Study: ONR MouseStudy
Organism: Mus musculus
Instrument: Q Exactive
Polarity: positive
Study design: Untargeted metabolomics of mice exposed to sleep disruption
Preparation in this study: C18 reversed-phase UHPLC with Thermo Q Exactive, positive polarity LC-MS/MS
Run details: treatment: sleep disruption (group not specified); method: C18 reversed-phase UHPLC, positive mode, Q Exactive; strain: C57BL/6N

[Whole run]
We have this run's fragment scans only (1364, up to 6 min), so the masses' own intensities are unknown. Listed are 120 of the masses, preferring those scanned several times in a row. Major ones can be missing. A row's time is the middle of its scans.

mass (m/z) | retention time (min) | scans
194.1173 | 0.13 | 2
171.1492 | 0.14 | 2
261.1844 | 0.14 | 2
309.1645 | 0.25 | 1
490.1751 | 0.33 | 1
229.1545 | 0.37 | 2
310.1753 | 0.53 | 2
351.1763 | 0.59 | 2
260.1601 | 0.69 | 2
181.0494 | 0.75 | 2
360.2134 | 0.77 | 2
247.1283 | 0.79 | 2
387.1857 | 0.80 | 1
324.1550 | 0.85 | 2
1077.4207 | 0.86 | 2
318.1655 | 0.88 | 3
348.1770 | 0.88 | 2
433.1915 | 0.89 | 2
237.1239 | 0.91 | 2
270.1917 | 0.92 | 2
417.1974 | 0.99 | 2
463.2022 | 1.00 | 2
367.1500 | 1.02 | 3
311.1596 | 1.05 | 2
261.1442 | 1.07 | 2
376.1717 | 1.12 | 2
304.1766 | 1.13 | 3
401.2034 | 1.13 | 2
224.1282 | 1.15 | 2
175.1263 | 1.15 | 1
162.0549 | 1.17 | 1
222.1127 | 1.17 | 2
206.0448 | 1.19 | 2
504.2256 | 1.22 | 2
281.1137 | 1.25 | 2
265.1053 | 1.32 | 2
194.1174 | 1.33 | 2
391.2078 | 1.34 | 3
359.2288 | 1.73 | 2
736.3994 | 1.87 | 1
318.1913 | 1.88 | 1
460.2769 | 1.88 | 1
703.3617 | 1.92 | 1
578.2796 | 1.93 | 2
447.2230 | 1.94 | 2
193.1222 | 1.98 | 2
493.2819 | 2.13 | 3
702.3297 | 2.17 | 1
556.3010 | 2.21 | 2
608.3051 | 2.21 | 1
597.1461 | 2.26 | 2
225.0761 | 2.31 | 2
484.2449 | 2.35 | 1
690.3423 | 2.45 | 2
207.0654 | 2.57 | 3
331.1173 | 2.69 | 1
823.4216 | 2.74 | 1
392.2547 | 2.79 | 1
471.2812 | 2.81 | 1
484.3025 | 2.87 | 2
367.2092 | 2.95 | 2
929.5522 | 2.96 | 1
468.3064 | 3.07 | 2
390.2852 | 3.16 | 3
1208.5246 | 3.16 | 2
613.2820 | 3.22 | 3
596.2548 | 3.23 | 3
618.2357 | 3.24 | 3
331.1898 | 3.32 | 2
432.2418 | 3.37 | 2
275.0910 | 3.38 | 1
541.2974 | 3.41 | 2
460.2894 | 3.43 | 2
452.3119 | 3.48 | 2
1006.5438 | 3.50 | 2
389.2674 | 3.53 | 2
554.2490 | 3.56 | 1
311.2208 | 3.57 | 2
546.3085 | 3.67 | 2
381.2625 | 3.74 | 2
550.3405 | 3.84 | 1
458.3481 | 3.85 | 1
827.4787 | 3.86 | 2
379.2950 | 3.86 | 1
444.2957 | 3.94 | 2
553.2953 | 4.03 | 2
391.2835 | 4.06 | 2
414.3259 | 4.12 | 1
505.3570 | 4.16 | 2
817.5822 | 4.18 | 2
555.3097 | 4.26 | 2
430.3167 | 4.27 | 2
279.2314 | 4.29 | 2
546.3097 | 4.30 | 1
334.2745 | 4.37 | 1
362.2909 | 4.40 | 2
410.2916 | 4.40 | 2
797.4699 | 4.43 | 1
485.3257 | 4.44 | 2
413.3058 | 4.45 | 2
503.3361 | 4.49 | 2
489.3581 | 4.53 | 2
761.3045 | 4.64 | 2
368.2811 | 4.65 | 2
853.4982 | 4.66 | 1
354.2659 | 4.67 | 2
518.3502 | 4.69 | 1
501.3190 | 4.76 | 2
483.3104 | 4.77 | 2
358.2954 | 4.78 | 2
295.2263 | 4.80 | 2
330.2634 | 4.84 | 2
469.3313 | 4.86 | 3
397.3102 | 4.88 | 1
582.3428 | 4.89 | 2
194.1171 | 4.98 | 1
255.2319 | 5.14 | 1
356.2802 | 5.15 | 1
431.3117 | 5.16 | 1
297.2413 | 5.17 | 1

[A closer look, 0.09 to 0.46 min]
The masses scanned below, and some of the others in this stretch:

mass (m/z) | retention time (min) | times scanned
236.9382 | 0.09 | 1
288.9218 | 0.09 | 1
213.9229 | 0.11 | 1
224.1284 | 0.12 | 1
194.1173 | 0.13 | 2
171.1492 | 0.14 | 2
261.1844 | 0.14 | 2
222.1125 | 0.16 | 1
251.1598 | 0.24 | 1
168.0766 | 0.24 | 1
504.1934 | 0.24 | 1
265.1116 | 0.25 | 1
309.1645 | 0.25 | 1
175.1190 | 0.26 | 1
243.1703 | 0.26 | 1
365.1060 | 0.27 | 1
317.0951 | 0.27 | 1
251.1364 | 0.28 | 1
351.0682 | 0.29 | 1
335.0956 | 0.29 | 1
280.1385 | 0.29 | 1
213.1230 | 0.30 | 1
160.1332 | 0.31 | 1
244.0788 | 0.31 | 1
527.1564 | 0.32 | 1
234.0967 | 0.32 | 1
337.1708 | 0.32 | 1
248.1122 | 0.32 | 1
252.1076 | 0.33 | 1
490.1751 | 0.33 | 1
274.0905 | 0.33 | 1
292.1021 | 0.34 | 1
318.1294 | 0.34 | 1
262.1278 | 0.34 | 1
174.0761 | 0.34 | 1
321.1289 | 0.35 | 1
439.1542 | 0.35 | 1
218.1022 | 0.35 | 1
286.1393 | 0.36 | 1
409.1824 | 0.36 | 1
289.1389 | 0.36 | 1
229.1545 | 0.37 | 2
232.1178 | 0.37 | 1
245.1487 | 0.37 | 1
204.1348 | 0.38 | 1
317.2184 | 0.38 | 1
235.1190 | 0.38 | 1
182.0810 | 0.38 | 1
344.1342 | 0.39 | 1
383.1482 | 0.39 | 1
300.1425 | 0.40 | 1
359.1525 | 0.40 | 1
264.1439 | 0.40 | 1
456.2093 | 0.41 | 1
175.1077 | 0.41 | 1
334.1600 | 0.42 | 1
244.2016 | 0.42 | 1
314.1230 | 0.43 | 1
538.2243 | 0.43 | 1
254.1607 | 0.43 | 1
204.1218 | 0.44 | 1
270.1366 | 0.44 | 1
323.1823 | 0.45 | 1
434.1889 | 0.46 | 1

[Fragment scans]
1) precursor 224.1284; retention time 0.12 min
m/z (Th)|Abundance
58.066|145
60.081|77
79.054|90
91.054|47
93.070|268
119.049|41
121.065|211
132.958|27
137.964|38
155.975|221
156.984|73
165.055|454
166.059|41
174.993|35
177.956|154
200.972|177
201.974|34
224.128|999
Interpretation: Composition C12H18NO3+; not identified further. Confidence 1.00.
Peak formulas, by exact mass: m/z 58.066 C3H8N+ (C9H10O3 lost); m/z 60.081 C3H10N+ (C9H8O3 lost); m/z 79.054 C6H7+ (C6H11NO3 lost); m/z 91.054 C7H7+ (C5H11NO3 lost); m/z 93.070 C7H9+ (C5H9NO3 lost); m/z 119.049 C8H7O+ (C4H11NO2 lost); m/z 121.065 C8H9O+ (C4H9NO2 lost); m/z 165.055 C9H9O3+ (C3H9N lost); m/z 224.128 precursor

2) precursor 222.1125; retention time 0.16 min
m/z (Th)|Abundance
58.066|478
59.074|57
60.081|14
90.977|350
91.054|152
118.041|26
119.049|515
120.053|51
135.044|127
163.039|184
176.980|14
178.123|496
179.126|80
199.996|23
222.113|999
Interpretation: Composition C12H16NO3+; not identified further. Confidence 1.00.
Candidates for C12H16NO3 [M]+, with the chance of each: C[N+](C)(C)CC(=O)c1ccc(C(=O)O)cc1 (in silico) 9%; C[N+](C)(C)C(C(=O)O)C(=O)c1ccccc1 (in silico) 7%; not listed 84%
Peak formulas, by exact mass: m/z 58.066 C3H8N+ (C9H8O3 lost); m/z 91.054 C7H7+ (C5H9NO3 lost); m/z 119.049 C8H7O+ (C4H9NO2 lost); m/z 135.044 C8H7O2+ (C4H9NO lost); m/z 163.039 C9H7O3+ (C3H9N lost); m/z 178.123 C11H16NO+ (CO2 lost); m/z 222.113 precursor

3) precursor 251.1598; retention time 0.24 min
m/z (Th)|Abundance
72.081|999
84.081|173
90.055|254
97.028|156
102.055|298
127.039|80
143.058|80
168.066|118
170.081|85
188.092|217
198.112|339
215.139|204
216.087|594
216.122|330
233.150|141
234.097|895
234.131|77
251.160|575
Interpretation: Ion C10H23N2O5+, likely [M+H]+ of C10H22N2O5; structure open. Confidence 0.94.
Peak formulas, by exact mass: m/z 72.081 C4H10N+ (C6H13NO5 lost); m/z 84.081 C5H10N+ (C5H13NO5 lost); m/z 90.055 C3H8NO2+ (C7H15NO3 lost); m/z 97.028 C5H5O2+; m/z 102.055 C4H8NO2+ (C6H15NO3 lost); m/z 127.039 C6H7O3+; m/z 170.081 C8H12NO3+; m/z 188.092 C8H14NO4+; m/z 198.112 C10H16NO3+ (2 H2O + NH3 lost); m/z 215.139 C10H19N2O3+ (2 H2O lost); m/z 216.122 C10H18NO4+ (H2O + NH3 lost); m/z 233.150 C10H21N2O4+ (H2O lost); m/z 251.160 precursor

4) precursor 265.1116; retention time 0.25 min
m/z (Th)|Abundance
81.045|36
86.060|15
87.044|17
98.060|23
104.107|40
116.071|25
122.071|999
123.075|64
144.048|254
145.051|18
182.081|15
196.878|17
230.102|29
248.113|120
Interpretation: Composition C12H17N4OS+; not identified further. Confidence 1.00.
Peak formulas, by exact mass: m/z 122.071 C6H8N3+ (C6H9NOS lost); m/z 144.048 C6H10NOS+ (C6H7N3 lost)

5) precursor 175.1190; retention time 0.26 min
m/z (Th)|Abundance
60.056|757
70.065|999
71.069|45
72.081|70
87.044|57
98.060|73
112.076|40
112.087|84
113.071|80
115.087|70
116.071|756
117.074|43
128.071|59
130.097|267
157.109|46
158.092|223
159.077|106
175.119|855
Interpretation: Level 2: Arginine | C6H14N4O2 | [M+H]+ | N=C(N)NCCCC(N)C(=O)O.
Peak formulas, by exact mass: m/z 70.065 C4H8N+ (C2H7N3O2 lost); m/z 72.081 C4H10N+ (C2H5N3O2 lost); m/z 98.060 C5H8NO+ (CH7N3O lost); m/z 112.087 C5H10N3+ (CH5NO2 lost); m/z 113.071 C5H9N2O+ (CH6N2O lost); m/z 115.087 C5H11N2O+ (CH4N2O lost); m/z 116.071 C5H10NO2+ (*CCCC(N)C(=O)O); m/z 130.097 C5H12N3O+ (CH3NO lost); m/z 157.109 C6H13N4O+ (H2O lost); m/z 158.092 C6H12N3O2+ (NH3 lost); m/z 175.119 precursor

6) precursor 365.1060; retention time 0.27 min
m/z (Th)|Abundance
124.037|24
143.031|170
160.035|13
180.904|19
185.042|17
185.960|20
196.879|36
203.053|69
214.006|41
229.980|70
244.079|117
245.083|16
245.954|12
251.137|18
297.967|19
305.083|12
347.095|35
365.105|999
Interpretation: Ion C12H22NaO11+, likely [M+Na]+ of C12H22O11; structure open. Confidence 0.90.
Candidates for C12H22O11 [M+Na]+, with the chance of each: Kojibiose, O=CC(OC1OC(CO)C(O)C(O)C1O)C(O)C(O)C(O)CO 18%; O=CC(OC(C=O)C(O)C(O)C(O)CO)C(O)C(O)C(O)CO 7%; not listed 75%
Peak formulas, by exact mass: m/z 143.031 C4H8NaO4+; m/z 185.042 C6H10NaO5+ (C6H12O6 lost); m/z 203.053 C6H12NaO6+ (C6H10O5 lost); m/z 305.083 C10H18NaO9+ (C2H4O2 lost); m/z 347.095 C12H20NaO10+ (H2O lost); m/z 365.105 precursor

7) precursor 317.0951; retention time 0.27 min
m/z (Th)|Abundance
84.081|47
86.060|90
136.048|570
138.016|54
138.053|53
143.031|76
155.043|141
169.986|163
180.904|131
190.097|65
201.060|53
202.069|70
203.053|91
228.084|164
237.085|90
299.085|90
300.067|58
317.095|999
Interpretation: Ion C10H18N2NaO8+, likely [M+Na]+ of C10H18N2O8; structure open. Confidence 0.99.
Candidates for C10H18N2O8 [M+Na]+, with the chance of each: NC(=O)CC(NC(C=O)C(O)C(O)C(O)CO)C(=O)O (in silico) 9%; NC(=O)CC(NC1OC(CO)C(O)C(O)C1O)C(=O)O 6%; NC(=O)CC(N=CC(O)C(O)C(O)C(O)CO)C(=O)O 5%; NC(=O)CC(NC1(CO)OC(CO)C(O)C1O)C(=O)O 4%; NC(CC(=O)NC1OC(CO)C(O)C(O)C1O)C(=O)O 3%; not listed 73%
Peak formulas, by exact mass: m/z 84.081 C5H10N+; m/z 86.060 C4H8NO+; m/z 138.016 C4H5NNaO3+ (C6H13NO5 lost); m/z 143.031 C4H8NaO4+ (C6H10N2O4 lost); m/z 155.043 C4H8N2NaO3+ (C6H10O5 lost); m/z 201.060 C5H13O8+ (C5H5N2Na lost); m/z 202.069 C6H13NNaO5+ (C4H5NO3 lost); m/z 203.053 C6H12NaO6+ (C4H6N2O2 lost); m/z 228.084 C8H15NNaO5+ (C2H3NO3 lost); m/z 237.085 C9H14N2NaO4+ (CH4O4 lost); m/z 299.085 C10H16N2NaO7+ (H2O lost); m/z 317.095 precursor

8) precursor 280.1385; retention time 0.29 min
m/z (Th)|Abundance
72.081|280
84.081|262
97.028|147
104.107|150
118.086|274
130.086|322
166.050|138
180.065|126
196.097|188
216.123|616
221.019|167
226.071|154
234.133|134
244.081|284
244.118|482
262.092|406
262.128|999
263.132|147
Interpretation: Ion C11H22NO7+, likely [M+H]+ of C11H21NO7; structure open. Confidence 0.98.
Candidates for C11H21NO7 [M+H]+, with the chance of each: CC(C)C(NCC(=O)C(O)C(O)C(O)CO)C(=O)O 14%; N-(1-Deoxy-1-fructosyl)valine, CC(C)C(NCC1(O)OC(CO)C(O)C1O)C(=O)O 11%; N-(1-deoxy-fructopyranos-1-yl)-valine betaine, CC(C)C(NCC1(O)OCC(O)C(O)C1O)C(=O)O 9%; not listed 66%
Peak formulas, by exact mass: m/z 72.081 C4H10N+; m/z 84.081 C5H10N+ (C6H12O7 lost); m/z 97.028 C5H5O2+; m/z 104.107 C5H14NO+ (C6H8O6 lost); m/z 118.086 C5H12NO2+ (C6H10O5 lost); m/z 130.086 C6H12NO2+ (C5H10O5 lost); m/z 166.050 C8H8NO3+; m/z 180.065 C9H10NO3+; m/z 196.097 C10H14NO3+; m/z 216.123 C10H18NO4+ (CH2O2 + H2O lost); m/z 234.133 C10H20NO5+ (CH2O2 lost); m/z 244.118 C11H18NO5+ (2 H2O lost); m/z 262.128 C11H20NO6+ (H2O lost)

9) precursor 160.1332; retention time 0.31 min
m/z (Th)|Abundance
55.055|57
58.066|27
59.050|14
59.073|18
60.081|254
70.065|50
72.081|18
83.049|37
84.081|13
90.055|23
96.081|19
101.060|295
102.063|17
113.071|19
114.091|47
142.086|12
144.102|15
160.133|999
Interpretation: Composition C8H18NO2+; not identified further. Confidence 1.00.
Peak formulas, by exact mass: m/z 55.055 C4H7+ (C4H11NO2 lost); m/z 58.066 C3H8N+ (C5H10O2 lost); m/z 59.050 C3H7O+ (C5H11NO lost); m/z 60.081 C3H10N+ (C5H8O2 lost); m/z 70.065 C4H8N+ (C4H10O2 lost); m/z 72.081 C4H10N+ (C4H8O2 lost); m/z 83.049 C5H7O+; m/z 84.081 C5H10N+ (C3H8O2 lost); m/z 90.055 C3H8NO2+ (C5H10 lost); m/z 96.081 C6H10N+; m/z 101.060 C5H9O2+ (C3H9N lost); m/z 114.091 C6H12NO+ (C2H6O lost); m/z 144.102 C7H14NO2+ (CH4 lost); m/z 160.133 precursor

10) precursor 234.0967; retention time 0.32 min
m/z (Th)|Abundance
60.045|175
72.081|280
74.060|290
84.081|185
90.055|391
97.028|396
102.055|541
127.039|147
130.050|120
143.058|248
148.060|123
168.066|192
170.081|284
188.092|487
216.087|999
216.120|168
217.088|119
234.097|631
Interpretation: Composition C9H16NO6+; not identified further. Confidence 1.00.
Peak formulas, by exact mass: m/z 60.045 C2H6NO+ (C7H10O5 lost); m/z 72.081 C4H10N+ (C5H6O6 lost); m/z 74.060 C3H8NO+ (C6H8O5 lost); m/z 84.081 C5H10N+ (C4H6O6 lost); m/z 90.055 C3H8NO2+ (C6H8O4 lost); m/z 97.028 C5H5O2+ (C4H11NO4 lost); m/z 102.055 C4H8NO2+ (C5H8O4 lost); m/z 127.039 C6H7O3+ (C3H9NO3 lost); m/z 130.050 C5H8NO3+ (C4H8O3 lost); m/z 148.060 C5H10NO4+ (C4H6O2 lost); m/z 168.066 C8H10NO3+; m/z 170.081 C8H12NO3+ (CH2O2 + H2O lost); m/z 188.092 C8H14NO4+ (CH2O2 lost); m/z 216.087 C9H14NO5+ (H2O lost); m/z 234.097 precursor

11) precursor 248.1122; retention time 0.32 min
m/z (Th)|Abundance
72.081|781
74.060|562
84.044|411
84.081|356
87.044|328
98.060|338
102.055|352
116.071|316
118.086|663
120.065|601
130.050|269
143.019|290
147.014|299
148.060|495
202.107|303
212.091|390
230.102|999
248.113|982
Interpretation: Ion C10H18NO6+, likely [M+H]+ of C10H17NO6; structure open. Confidence 0.97.
Peak formulas, by exact mass: m/z 72.081 C4H10N+ (C6H8O6 lost); m/z 74.060 C3H8NO+ (C7H10O5 lost); m/z 84.044 C4H6NO+ (C6H12O5 lost); m/z 84.081 C5H10N+ (C5H8O6 lost); m/z 87.044 C4H7O2+ (C6H11NO4 lost); m/z 98.060 C5H8NO+ (C5H10O5 lost); m/z 102.055 C4H8NO2+ (C6H10O4 lost); m/z 116.071 C5H10NO2+ (C5H8O4 lost); m/z 118.086 C5H12NO2+ (C5H6O4 lost); m/z 120.065 C4H10NO3+ (C6H8O3 lost); m/z 130.050 C5H8NO3+ (C5H10O3 lost); m/z 148.060 C5H10NO4+ (C5H8O2 lost); m/z 202.107 C9H16NO4+ (CH2O2 lost); m/z 212.091 C10H14NO4+ (2 H2O lost); m/z 230.102 C10H16NO5+ (H2O lost); m/z 248.113 precursor

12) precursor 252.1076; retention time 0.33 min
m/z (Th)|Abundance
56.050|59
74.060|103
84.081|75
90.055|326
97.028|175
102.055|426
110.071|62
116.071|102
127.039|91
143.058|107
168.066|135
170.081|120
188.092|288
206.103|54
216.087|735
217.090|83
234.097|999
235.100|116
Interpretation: Level 3: related to the [M+H]+ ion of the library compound, CC(C)CC(NC(C=O)C(O)C(O)C(O)CO)C(=O)O, with -C3H6 (-42.0470 Da). That gives C9H17NO7 ([M+H]+). The formula is firmer than the structure.
Peak formulas, by exact mass: m/z 90.055 C3H8NO2+ (C6H10O5 lost); m/z 97.028 C5H5O2+; m/z 116.071 C5H10NO2+ (C4H8O5 lost); m/z 127.039 C6H7O3+; m/z 168.066 C8H10NO3+; m/z 170.081 C8H12NO3+; m/z 188.092 C8H14NO4+ (CH2O2 + H2O lost); m/z 206.103 C8H16NO5+ (CH2O2 lost); m/z 216.087 C9H14NO5+ (2 H2O lost); m/z 234.097 C9H16NO6+ (H2O lost)

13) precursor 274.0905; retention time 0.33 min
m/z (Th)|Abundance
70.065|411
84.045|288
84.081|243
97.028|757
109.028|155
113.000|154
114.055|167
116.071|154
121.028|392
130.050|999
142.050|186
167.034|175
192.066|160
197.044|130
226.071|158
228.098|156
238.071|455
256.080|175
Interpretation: Comes out with scan 12, and together they fit one molecule, C9H17NO7, as [M+H]+ there and [M+Na]+ here. So this ion is probably C9H17NNaO7+.
Peak formulas, by exact mass: m/z 70.065 C4H8N+; m/z 84.045 C4H6NO+ (C5H11NaO6 lost); m/z 84.081 C5H10N+ (C4H7NaO7 lost); m/z 97.028 C5H5O2+; m/z 109.028 C6H5O2+; m/z 114.055 C5H8NO2+ (C4H9NaO5 lost); m/z 116.071 C5H10NO2+ (C4H7NaO5 lost); m/z 121.028 C7H5O2+; m/z 130.050 C5H8NO3+ (C4H9NaO4 lost); m/z 142.050 C6H8NO3+; m/z 167.034 C8H7O4+; m/z 197.044 C9H9O5+; m/z 256.080 C9H15NNaO6+ (H2O lost)

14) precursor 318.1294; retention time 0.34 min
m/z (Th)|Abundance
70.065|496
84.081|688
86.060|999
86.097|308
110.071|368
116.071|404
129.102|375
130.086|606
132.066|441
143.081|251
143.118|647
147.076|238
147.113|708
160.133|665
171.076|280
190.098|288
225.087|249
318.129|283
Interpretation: Tentative formulas, best first: C12H20N3O7+, score 0.88. The first would be C12H19N3O7 as [M+H]+. Assuming C12H20N3O7+: assigned ions: 225.087 C10H13N2O4+, 190.098 C10H12N3O+, 171.076 C7H11N2O3+, 160.133 C8H18NO2+, 147.113 C6H15N2O2+, 147.076 C5H11N2O3+, 143.118 C7H15N2O+, 143.081 C6H11N2O2+, 132.066 C5H10NO3+, 130.086 C6H12NO2+, 129.102 C6H13N2O+, 116.071 C5H10NO2+, 110.071 C5H8N3+, 86.097 C5H12N+, 86.060 C4H8NO+, 84.081 C5H10N+, 70.065 C4H8N+.

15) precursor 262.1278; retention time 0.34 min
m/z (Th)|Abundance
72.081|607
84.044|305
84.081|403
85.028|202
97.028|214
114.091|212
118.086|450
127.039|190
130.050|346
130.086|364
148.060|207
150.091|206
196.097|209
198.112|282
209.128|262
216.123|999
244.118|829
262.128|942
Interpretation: Appears at about the same time as scan 8, and together they fit one molecule, C11H21NO7, as [M+H]+ there and [M+H-H2O]+ here. So this ion is probably C11H20NO6+.
Peak formulas, by exact mass: m/z 72.081 C4H10N+ (C7H10O6 lost); m/z 84.044 C4H6NO+ (C7H14O5 lost); m/z 84.081 C5H10N+ (C6H10O6 lost); m/z 85.028 C4H5O2+ (C7H15NO4 lost); m/z 97.028 C5H5O2+ (C6H15NO4 lost); m/z 114.091 C6H12NO+ (C5H8O5 lost); m/z 118.086 C5H12NO2+ (C6H8O4 lost); m/z 127.039 C6H7O3+ (C5H13NO3 lost); m/z 130.050 C5H8NO3+ (C6H12O3 lost); m/z 130.086 C6H12NO2+ (C5H8O4 lost); m/z 148.060 C5H10NO4+ (C6H10O2 lost); m/z 150.091 C9H12NO+; m/z 196.097 C10H14NO3+; m/z 198.112 C10H16NO3+ (CH2O2 + H2O lost); m/z 216.123 C10H18NO4+ (CH2O2 lost); m/z 244.118 C11H18NO5+ (H2O lost); m/z 262.128 precursor

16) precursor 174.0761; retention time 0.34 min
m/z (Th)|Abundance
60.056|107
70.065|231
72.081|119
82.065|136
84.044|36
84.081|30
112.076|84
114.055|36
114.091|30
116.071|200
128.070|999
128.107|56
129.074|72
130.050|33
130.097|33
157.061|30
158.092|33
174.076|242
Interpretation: Composition C7H12NO4+; not identified further. Confidence 1.00.
Peak formulas, by exact mass: m/z 70.065 C4H8N+ (C3H4O4 lost); m/z 72.081 C4H10N+ (C3H2O4 lost); m/z 82.065 C5H8N+ (C2H4O4 lost); m/z 112.076 C6H10NO+ (CH2O3 lost); m/z 116.071 C5H10NO2+ (C2H2O2 lost); m/z 128.070 C6H10NO2+ (CH2O2 lost); m/z 174.076 precursor

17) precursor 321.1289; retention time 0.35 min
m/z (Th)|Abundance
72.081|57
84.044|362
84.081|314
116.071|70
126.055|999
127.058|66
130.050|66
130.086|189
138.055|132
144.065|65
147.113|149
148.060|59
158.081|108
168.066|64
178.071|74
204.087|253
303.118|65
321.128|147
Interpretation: Ion C12H21N2O8+, likely [M+H]+ of C12H20N2O8; structure open. Confidence 0.98.
Peak formulas, by exact mass: m/z 72.081 C4H10N+; m/z 84.044 C4H6NO+; m/z 84.081 C5H10N+; m/z 116.071 C5H10NO2+; m/z 126.055 C6H8NO2+ (C6H13NO6 lost); m/z 130.050 C5H8NO3+ (C7H13NO5 lost); m/z 130.086 C6H12NO2+ (C6H9NO6 lost); m/z 138.055 C7H8NO2+ (C5H13NO6 lost); m/z 144.065 C6H10NO3+ (C6H11NO5 lost); m/z 147.113 C6H15N2O2+ (C6H6O6 lost); m/z 148.060 C5H10NO4+ (C7H11NO4 lost); m/z 158.081 C7H12NO3+ (C5H9NO5 lost); m/z 168.066 C8H10NO3+ (C4H11NO5 lost); m/z 178.071 C6H12NO5+ (C6H9NO3 lost); m/z 204.087 C8H14NO5+ (C4H7NO3 lost); m/z 303.118 C12H19N2O7+ (H2O lost); m/z 321.128 precursor

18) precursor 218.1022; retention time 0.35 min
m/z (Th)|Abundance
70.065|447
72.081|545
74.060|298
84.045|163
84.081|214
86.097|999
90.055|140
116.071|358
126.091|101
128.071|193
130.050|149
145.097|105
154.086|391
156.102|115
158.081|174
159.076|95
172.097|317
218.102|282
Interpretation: Ion C9H16NO5+, likely [M+H]+ of C9H15NO5; structure open. Confidence 0.96.
Peak formulas, by exact mass: m/z 70.065 C4H8N+ (C5H8O5 lost); m/z 72.081 C4H10N+ (C5H6O5 lost); m/z 74.060 C3H8NO+ (C6H8O4 lost); m/z 84.045 C4H6NO+ (C5H10O4 lost); m/z 84.081 C5H10N+ (C4H6O5 lost); m/z 86.097 C5H12N+ (C4H4O5 lost); m/z 90.055 C3H8NO2+ (C6H8O3 lost); m/z 116.071 C5H10NO2+ (C4H6O3 lost); m/z 126.091 C7H12NO+ (C2H4O4 lost); m/z 128.071 C6H10NO2+ (C3H6O3 lost); m/z 130.050 C5H8NO3+ (C4H8O2 lost); m/z 154.086 C8H12NO2+ (CH2O2 + H2O lost); m/z 156.102 C8H14NO2+ (CH2O3 lost); m/z 158.081 C7H12NO3+ (C2H4O2 lost); m/z 172.097 C8H14NO3+ (CH2O2 lost); m/z 218.102 precursor

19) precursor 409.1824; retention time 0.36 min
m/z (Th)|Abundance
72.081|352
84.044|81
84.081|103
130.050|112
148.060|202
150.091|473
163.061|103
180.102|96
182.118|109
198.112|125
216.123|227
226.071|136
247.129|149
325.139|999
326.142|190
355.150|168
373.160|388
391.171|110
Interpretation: Ion C16H29N2O10+, likely [M+H]+ of C16H28N2O10; structure open. Confidence 0.95.
Candidates for C16H28N2O10 [M+H]+, with the chance of each: N-(1-deoxyfructos-1-yl)-valyl-glutamate, CC(C)C(NCC1(O)OCC(O)C(O)C1O)C(=O)NC(CCC(=O)O)C(=O)O 11%; N-(1-deoxyfructos-1-yl)-isoleucyl-aspartate, CCC(C)C(NCC1(O)OCC(O)C(O)C1O)C(=O)NC(CC(=O)O)C(=O)O 3%; CC(C)C(NCC(=O)C(O)C(O)C(O)CO)C(=O)NC(CCC(=O)O)C(=O)O (in silico) 3%; not listed 83%
Peak formulas, by exact mass: m/z 72.081 C4H10N+; m/z 84.044 C4H6NO+; m/z 84.081 C5H10N+; m/z 130.050 C5H8NO3+; m/z 148.060 C5H10NO4+; m/z 150.091 C9H12NO+; m/z 180.102 C10H14NO2+; m/z 182.118 C10H16NO2+; m/z 198.112 C10H16NO3+; m/z 216.123 C10H18NO4+ (C6H11NO6 lost); m/z 247.129 C10H19N2O5+ (C6H10O5 lost); m/z 325.139 C15H21N2O6+; m/z 355.150 C16H23N2O7+ (3 H2O lost); m/z 373.160 C16H25N2O8+ (2 H2O lost); m/z 391.171 C16H27N2O9+ (H2O lost)

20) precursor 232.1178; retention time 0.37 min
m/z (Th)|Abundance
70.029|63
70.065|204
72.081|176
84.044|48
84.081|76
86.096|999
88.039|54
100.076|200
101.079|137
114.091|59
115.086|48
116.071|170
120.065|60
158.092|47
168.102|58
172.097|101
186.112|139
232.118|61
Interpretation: Ion C10H18NO5+, likely [M+H]+ of C10H17NO5; structure open. Confidence 0.83. Likely class: Carboxylic acids and derivatives.
Peak formulas, by exact mass: m/z 70.029 C3H4NO+ (C7H14O4 lost); m/z 70.065 C4H8N+ (C6H10O5 lost); m/z 72.081 C4H10N+ (C6H8O5 lost); m/z 84.044 C4H6NO+ (C6H12O4 lost); m/z 84.081 C5H10N+ (C5H8O5 lost); m/z 86.096 C5H12N+ (C5H6O5 lost); m/z 88.039 C3H6NO2+ (C7H12O3 lost); m/z 100.076 C5H10NO+ (C5H8O4 lost); m/z 114.091 C6H12NO+ (C4H6O4 lost); m/z 116.071 C5H10NO2+ (C5H8O3 lost); m/z 120.065 C4H10NO3+ (C6H8O2 lost); m/z 168.102 C9H14NO2+ (CH2O2 + H2O lost); m/z 172.097 C8H14NO3+ (C2H4O2 lost); m/z 186.112 C9H16NO3+ (CH2O2 lost); m/z 232.118 precursor

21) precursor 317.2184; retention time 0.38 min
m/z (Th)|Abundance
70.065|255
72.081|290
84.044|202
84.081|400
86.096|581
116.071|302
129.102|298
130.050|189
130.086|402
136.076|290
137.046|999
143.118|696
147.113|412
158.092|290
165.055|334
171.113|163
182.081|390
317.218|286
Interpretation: Ion C14H29N4O4+, likely [M+H]+ of C14H28N4O4; structure open. Confidence 0.99. Likely class: Polypeptides.
Candidates for C14H28N4O4 [M+H]+, with the chance of each: glycylisoleucyllysine, CCC(C)C(NC(=O)CN)C(=O)NC(CCCCN)C(=O)O 6%; leucylglycyllysine, CC(C)CC(N)C(=O)NCC(=O)NC(CCCCN)C(=O)O 3%; isoleucylglycyllysine, CCC(C)C(N)C(=O)NCC(=O)NC(CCCCN)C(=O)O 3%; not listed 88%
Peak formulas, by exact mass: m/z 70.065 C4H8N+; m/z 72.081 C4H10N+; m/z 84.044 C4H6NO+; m/z 84.081 C5H10N+; m/z 86.096 C5H12N+; m/z 116.071 C5H10NO2+; m/z 129.102 C6H13N2O+ (C8H16N2O3 lost); m/z 130.050 C5H8NO3+ (C9H21N3O lost); m/z 130.086 C6H12NO2+ (C8H17N3O2 lost); m/z 136.076 C8H10NO+; m/z 137.046 C5H5N4O+; m/z 143.118 C7H15N2O+ (C7H14N2O3 lost); m/z 147.113 C6H15N2O2+ (C8H14N2O2 lost); m/z 158.092 C6H12N3O2+ (C8H17NO2 lost); m/z 165.055 C9H9O3+; m/z 171.113 C8H15N2O2+ (C6H14N2O2 lost); m/z 317.218 precursor

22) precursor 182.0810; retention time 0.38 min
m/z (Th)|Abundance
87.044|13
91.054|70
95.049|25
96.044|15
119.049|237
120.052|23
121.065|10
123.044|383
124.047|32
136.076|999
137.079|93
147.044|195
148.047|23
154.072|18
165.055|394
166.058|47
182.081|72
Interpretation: [M+H]+, C9H11NO3, NC(Cc1ccc(O)cc1)C(=O)O, Tyrosine [level 2].
Peak formulas, by exact mass: m/z 91.054 C7H7+ (C2H5NO3 lost); m/z 95.049 C6H7O+ (C3H5NO2 lost); m/z 119.049 C8H7O+ (CH5NO2 lost); m/z 121.065 C8H9O+ (CH3NO2 lost); m/z 123.044 C7H7O2+ (C2H5NO lost); m/z 136.076 C8H10NO+ (CH2O2 lost); m/z 147.044 C9H7O2+ (H2O + NH3 lost); m/z 165.055 C9H9O3+ (NH3 lost); m/z 182.081 precursor

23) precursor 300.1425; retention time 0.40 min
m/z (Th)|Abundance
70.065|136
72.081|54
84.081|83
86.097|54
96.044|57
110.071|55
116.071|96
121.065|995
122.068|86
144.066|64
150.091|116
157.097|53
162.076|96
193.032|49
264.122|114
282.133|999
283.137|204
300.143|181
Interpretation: Ion C14H22NO6+, likely [M+H]+ of C14H21NO6; structure open. Confidence 0.95.
Candidates for C14H21NO6 [M+H]+, with the chance of each: Oc1ccc(CCNCC2(O)OCC(O)C(O)C2O)cc1 (in silico) 6%; OCC1OC(O)(CNCCc2ccc(O)cc2)C(O)C1O (in silico) 5%; not listed 89%
Peak formulas, by exact mass: m/z 70.065 C4H8N+; m/z 72.081 C4H10N+; m/z 84.081 C5H10N+; m/z 86.097 C5H12N+; m/z 96.044 C5H6NO+; m/z 116.071 C5H10NO2+ (C9H12O4 lost); m/z 121.065 C8H9O+ (C6H13NO5 lost); m/z 144.066 C6H10NO3+ (C8H12O3 lost); m/z 150.091 C9H12NO+ (C5H10O5 lost); m/z 162.076 C6H12NO4+ (C8H10O2 lost); m/z 264.122 C14H18NO4+ (2 H2O lost); m/z 282.133 C14H20NO5+ (H2O lost); m/z 300.143 precursor

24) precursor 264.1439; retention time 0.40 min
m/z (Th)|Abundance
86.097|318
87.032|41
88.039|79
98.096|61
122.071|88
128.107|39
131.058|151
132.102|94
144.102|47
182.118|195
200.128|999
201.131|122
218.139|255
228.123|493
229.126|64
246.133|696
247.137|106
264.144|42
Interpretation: Level 3: related to the [M+H]+ ion of a known compound, CC(C)CC(NC(C=O)C(O)C(O)C(O)CO)C(=O)O, with -CH2O (-30.0106 Da). Ion C11H22NO6+, neutral C11H21NO6. The scaffold is a hypothesis.
Peak formulas, by exact mass: m/z 86.097 C5H12N+ (C6H10O6 lost); m/z 88.039 C3H6NO2+ (C8H16O4 lost); m/z 98.096 C6H12N+ (C5H10O6 lost); m/z 128.107 C7H14NO+ (C4H8O5 lost); m/z 132.102 C6H14NO2+ (C5H8O4 lost); m/z 144.102 C7H14NO2+ (C4H8O4 lost); m/z 182.118 C10H16NO2+; m/z 200.128 C10H18NO3+ (CH2O2 + H2O lost); m/z 218.139 C10H20NO4+ (CH2O2 lost); m/z 228.123 C11H18NO4+ (2 H2O lost); m/z 246.133 C11H20NO5+ (H2O lost); m/z 264.144 precursor

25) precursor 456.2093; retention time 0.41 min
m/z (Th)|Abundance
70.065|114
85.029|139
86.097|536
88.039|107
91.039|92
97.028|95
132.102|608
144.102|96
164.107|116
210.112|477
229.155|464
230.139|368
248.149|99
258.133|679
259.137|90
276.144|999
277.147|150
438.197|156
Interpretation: Ion C18H34NO12+, likely [M+H]+ of C18H33NO12; structure open. Confidence 0.95.
Candidates for C18H33NO12 [M+H]+, with the chance of each: CC(C)CC(NCC1(O)OC(CO)C(OC2OC(CO)C(O)C(O)C2O)C1O)C(=O)O 10%; CC(C)CC(NCC1(O)OCC(O)C(OC2OC(CO)C(O)C(O)C2O)C1O)C(=O)O 8%; not listed 82%
Peak formulas, by exact mass: m/z 70.065 C4H8N+; m/z 85.029 C4H5O2+; m/z 86.097 C5H12N+; m/z 88.039 C3H6NO2+; m/z 91.039 C3H7O3+; m/z 97.028 C5H5O2+; m/z 132.102 C6H14NO2+; m/z 144.102 C7H14NO2+; m/z 164.107 C10H14NO+; m/z 210.112 C11H16NO3+; m/z 230.139 C11H20NO4+; m/z 248.149 C11H22NO5+; m/z 258.133 C12H20NO5+ (C6H14O7 lost); m/z 276.144 C12H22NO6+ (C6H12O6 lost); m/z 438.197 C18H32NO11+ (H2O lost)

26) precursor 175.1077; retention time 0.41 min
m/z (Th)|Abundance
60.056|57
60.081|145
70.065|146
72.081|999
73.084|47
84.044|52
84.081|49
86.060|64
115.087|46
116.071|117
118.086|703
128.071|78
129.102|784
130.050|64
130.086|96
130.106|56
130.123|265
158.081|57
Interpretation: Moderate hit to Gly-Val, CC(C)C(NC(=O)CN)C(=O)O; C7H14N2O3 as [M+H]+. The formula is firmer than the structure.
Peak formulas, by exact mass: m/z 70.065 C4H8N+ (C3H7NO3 lost); m/z 72.081 C4H10N+ (C3H5NO3 lost); m/z 84.044 C4H6NO+ (C3H9NO2 lost); m/z 84.081 C5H10N+ (C2H5NO3 lost); m/z 115.087 C5H11N2O+ (C2H4O2 lost); m/z 116.071 C5H10NO2+ (C2H5NO lost); m/z 118.086 C5H12NO2+ (C2H3NO lost); m/z 128.071 C6H10NO2+ (CH5NO lost); m/z 129.102 C6H13N2O+ (CH2O2 lost); m/z 130.086 C6H12NO2+ (CH3NO lost)

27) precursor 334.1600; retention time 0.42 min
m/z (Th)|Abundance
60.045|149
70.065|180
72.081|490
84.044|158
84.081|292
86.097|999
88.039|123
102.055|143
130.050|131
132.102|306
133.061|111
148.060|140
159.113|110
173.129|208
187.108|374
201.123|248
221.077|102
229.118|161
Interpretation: Ion C13H24N3O7+, likely [M+H]+ of C13H23N3O7; structure open. Confidence 0.97.
Candidates for C13H23N3O7 [M+H]+, with the chance of each: Val-Glu-Ser, CC(C)C(N)C(=O)NC(CCC(=O)O)C(=O)NC(CO)C(=O)O 6%; Glu-Val-Ser, CC(C)C(NC(=O)C(N)CCC(=O)O)C(=O)NC(CO)C(=O)O 4%; not listed 90%
Peak formulas, by exact mass: m/z 60.045 C2H6NO+; m/z 70.065 C4H8N+; m/z 72.081 C4H10N+; m/z 84.044 C4H6NO+; m/z 84.081 C5H10N+; m/z 86.097 C5H12N+; m/z 88.039 C3H6NO2+; m/z 102.055 C4H8NO2+; m/z 130.050 C5H8NO3+; m/z 132.102 C6H14NO2+; m/z 133.061 C4H9N2O3+; m/z 148.060 C5H10NO4+ (C8H14N2O3 lost); m/z 159.113 C7H15N2O2+ (C6H9NO5 lost); m/z 173.129 C8H17N2O2+ (C5H7NO5 lost); m/z 187.108 C8H15N2O3+ (C5H9NO4 lost); m/z 201.123 C9H17N2O3+ (C4H7NO4 lost); m/z 221.077 C7H13N2O6+ (C6H11NO lost); m/z 229.118 C10H17N2O4+ (C3H7NO3 lost)

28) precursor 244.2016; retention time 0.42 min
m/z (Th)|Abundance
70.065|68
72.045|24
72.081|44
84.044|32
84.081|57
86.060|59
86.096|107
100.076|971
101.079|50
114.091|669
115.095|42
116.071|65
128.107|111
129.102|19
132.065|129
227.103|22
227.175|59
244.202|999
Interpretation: Composition C12H26N3O2+; not identified further. Confidence 1.00. Likely class: Carboxylic acids and derivatives.
Peak formulas, by exact mass: m/z 70.065 C4H8N+ (C8H18N2O2 lost); m/z 72.081 C4H10N+ (C8H16N2O2 lost); m/z 84.081 C5H10N+ (C7H16N2O2 lost); m/z 86.060 C4H8NO+ (C8H18N2O lost); m/z 86.096 C5H12N+ (C7H14N2O2 lost); m/z 100.076 C5H10NO+ (C7H16N2O lost); m/z 114.091 C6H12NO+ (C6H14N2O lost); m/z 116.071 C5H10NO2+ (C7H16N2 lost); m/z 128.107 C7H14NO+ (C5H12N2O lost); m/z 227.175 C12H23N2O2+ (NH3 lost); m/z 244.202 precursor

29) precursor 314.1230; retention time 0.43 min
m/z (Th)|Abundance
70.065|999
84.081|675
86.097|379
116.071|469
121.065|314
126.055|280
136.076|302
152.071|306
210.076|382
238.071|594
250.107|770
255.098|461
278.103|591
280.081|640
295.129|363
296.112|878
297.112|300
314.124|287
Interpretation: Ion C14H20NO7+, likely [M+H]+ of C14H19NO7; structure open. Confidence 0.90.
Peak formulas, by exact mass: m/z 70.065 C4H8N+; m/z 84.081 C5H10N+; m/z 86.097 C5H12N+; m/z 116.071 C5H10NO2+ (C9H10O5 lost); m/z 121.065 C8H9O+ (C6H11NO6 lost); m/z 126.055 C6H8NO2+ (C8H12O5 lost); m/z 136.076 C8H10NO+ (C6H10O6 lost); m/z 152.071 C8H10NO2+ (C6H10O5 lost); m/z 210.076 C10H12NO4+ (C4H8O3 lost); m/z 238.071 C11H12NO5+ (C3H8O2 lost); m/z 250.107 C13H16NO4+ (CH2O2 + H2O lost); m/z 278.103 C14H16NO5+ (2 H2O lost); m/z 280.081 C13H14NO6+; m/z 296.112 C14H18NO6+ (H2O lost); m/z 314.124 precursor

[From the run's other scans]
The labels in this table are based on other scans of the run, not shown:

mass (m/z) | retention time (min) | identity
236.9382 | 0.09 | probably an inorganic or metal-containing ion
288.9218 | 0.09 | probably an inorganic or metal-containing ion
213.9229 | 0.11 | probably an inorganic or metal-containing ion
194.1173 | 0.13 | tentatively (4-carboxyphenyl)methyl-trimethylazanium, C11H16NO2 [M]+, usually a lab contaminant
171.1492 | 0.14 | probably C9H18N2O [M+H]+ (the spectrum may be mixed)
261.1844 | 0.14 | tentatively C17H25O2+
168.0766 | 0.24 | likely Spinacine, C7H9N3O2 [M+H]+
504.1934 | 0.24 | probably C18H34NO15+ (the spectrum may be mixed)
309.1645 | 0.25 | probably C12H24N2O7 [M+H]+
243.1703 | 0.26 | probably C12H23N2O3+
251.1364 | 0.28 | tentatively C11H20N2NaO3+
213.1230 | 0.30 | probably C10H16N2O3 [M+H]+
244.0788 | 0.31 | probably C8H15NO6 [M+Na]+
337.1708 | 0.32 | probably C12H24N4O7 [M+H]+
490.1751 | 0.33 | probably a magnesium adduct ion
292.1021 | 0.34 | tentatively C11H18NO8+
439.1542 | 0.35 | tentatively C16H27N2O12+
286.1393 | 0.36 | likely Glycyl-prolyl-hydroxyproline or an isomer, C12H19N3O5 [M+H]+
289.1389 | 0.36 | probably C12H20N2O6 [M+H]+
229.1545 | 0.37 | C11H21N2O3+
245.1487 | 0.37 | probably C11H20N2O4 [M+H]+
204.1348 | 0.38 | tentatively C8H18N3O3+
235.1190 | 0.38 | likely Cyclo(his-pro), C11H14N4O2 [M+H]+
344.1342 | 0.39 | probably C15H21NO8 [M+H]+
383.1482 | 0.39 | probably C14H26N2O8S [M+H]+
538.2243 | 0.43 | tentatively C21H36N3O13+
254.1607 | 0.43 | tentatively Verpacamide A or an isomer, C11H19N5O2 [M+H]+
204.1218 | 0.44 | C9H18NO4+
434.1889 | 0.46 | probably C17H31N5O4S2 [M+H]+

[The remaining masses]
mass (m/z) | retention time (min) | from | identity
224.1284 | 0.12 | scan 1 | C12H18NO3+
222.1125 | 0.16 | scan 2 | C12H16NO3+
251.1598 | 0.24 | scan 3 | probably C10H22N2O5 [M+H]+
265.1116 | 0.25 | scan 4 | C12H17N4OS+
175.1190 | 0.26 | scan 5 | putatively Arginine, C6H14N4O2 [M+H]+
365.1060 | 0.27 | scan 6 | probably C12H22O11 [M+Na]+
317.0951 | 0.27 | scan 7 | probably C10H18N2O8 [M+Na]+
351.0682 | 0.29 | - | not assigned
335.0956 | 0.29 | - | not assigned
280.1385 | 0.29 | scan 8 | probably C11H21NO7 [M+H]+
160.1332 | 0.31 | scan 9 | C8H18NO2+
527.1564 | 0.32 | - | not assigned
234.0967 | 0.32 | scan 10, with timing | probably [M+H-H2O]+ of the molecule that gives 252.1076 (C9H17NO7)
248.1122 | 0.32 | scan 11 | probably C10H17NO6 [M+H]+
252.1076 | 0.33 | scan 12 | probably C9H17NO7 [M+H]+
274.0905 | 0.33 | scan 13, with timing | probably [M+Na]+ of the molecule that gives 252.1076 (C9H17NO7)
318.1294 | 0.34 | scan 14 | not assigned
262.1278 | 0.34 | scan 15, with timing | probably [M+H-H2O]+ of the molecule that gives 280.1385 (C11H21NO7)
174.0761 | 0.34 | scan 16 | C7H12NO4+
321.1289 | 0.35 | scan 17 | probably C12H20N2O8 [M+H]+
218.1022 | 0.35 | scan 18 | probably C9H15NO5 [M+H]+
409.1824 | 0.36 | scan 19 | probably C16H28N2O10 [M+H]+
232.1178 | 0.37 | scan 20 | probably C10H17NO5 [M+H]+
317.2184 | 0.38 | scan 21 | probably C14H28N4O4 [M+H]+
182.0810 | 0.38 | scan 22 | putatively Tyrosine, C9H11NO3 [M+H]+
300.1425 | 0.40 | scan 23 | probably C14H21NO6 [M+H]+
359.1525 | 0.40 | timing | probably [M+Na]+ of the molecule that gives 337.1708 (C12H24N4O7)
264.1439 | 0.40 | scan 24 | probably C11H21NO6 [M+H]+
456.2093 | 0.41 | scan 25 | probably C18H33NO12 [M+H]+
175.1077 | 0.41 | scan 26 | tentatively Gly-Val or an isomer, C7H14N2O3 [M+H]+
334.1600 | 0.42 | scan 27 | probably C13H23N3O7 [M+H]+
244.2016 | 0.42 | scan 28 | C12H26N3O2+
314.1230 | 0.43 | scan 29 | probably C14H19NO7 [M+H]+
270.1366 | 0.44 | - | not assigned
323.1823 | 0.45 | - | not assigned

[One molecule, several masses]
- At 0.29 min, 2 masses probably come from one molecule, C11H21NO7: 280.1385 [M+H]+ and 262.1278 [M+H-H2O]+.
- At 0.32 min, 2 masses probably come from one molecule, C12H24N4O7: 337.1708 [M+H]+ and 359.1525 [M+Na]+.
- At 0.33 min, 3 masses probably come from one molecule, C9H17NO7: 252.1076 [M+H]+, 274.0905 [M+Na]+ and 234.0967 [M+H-H2O]+.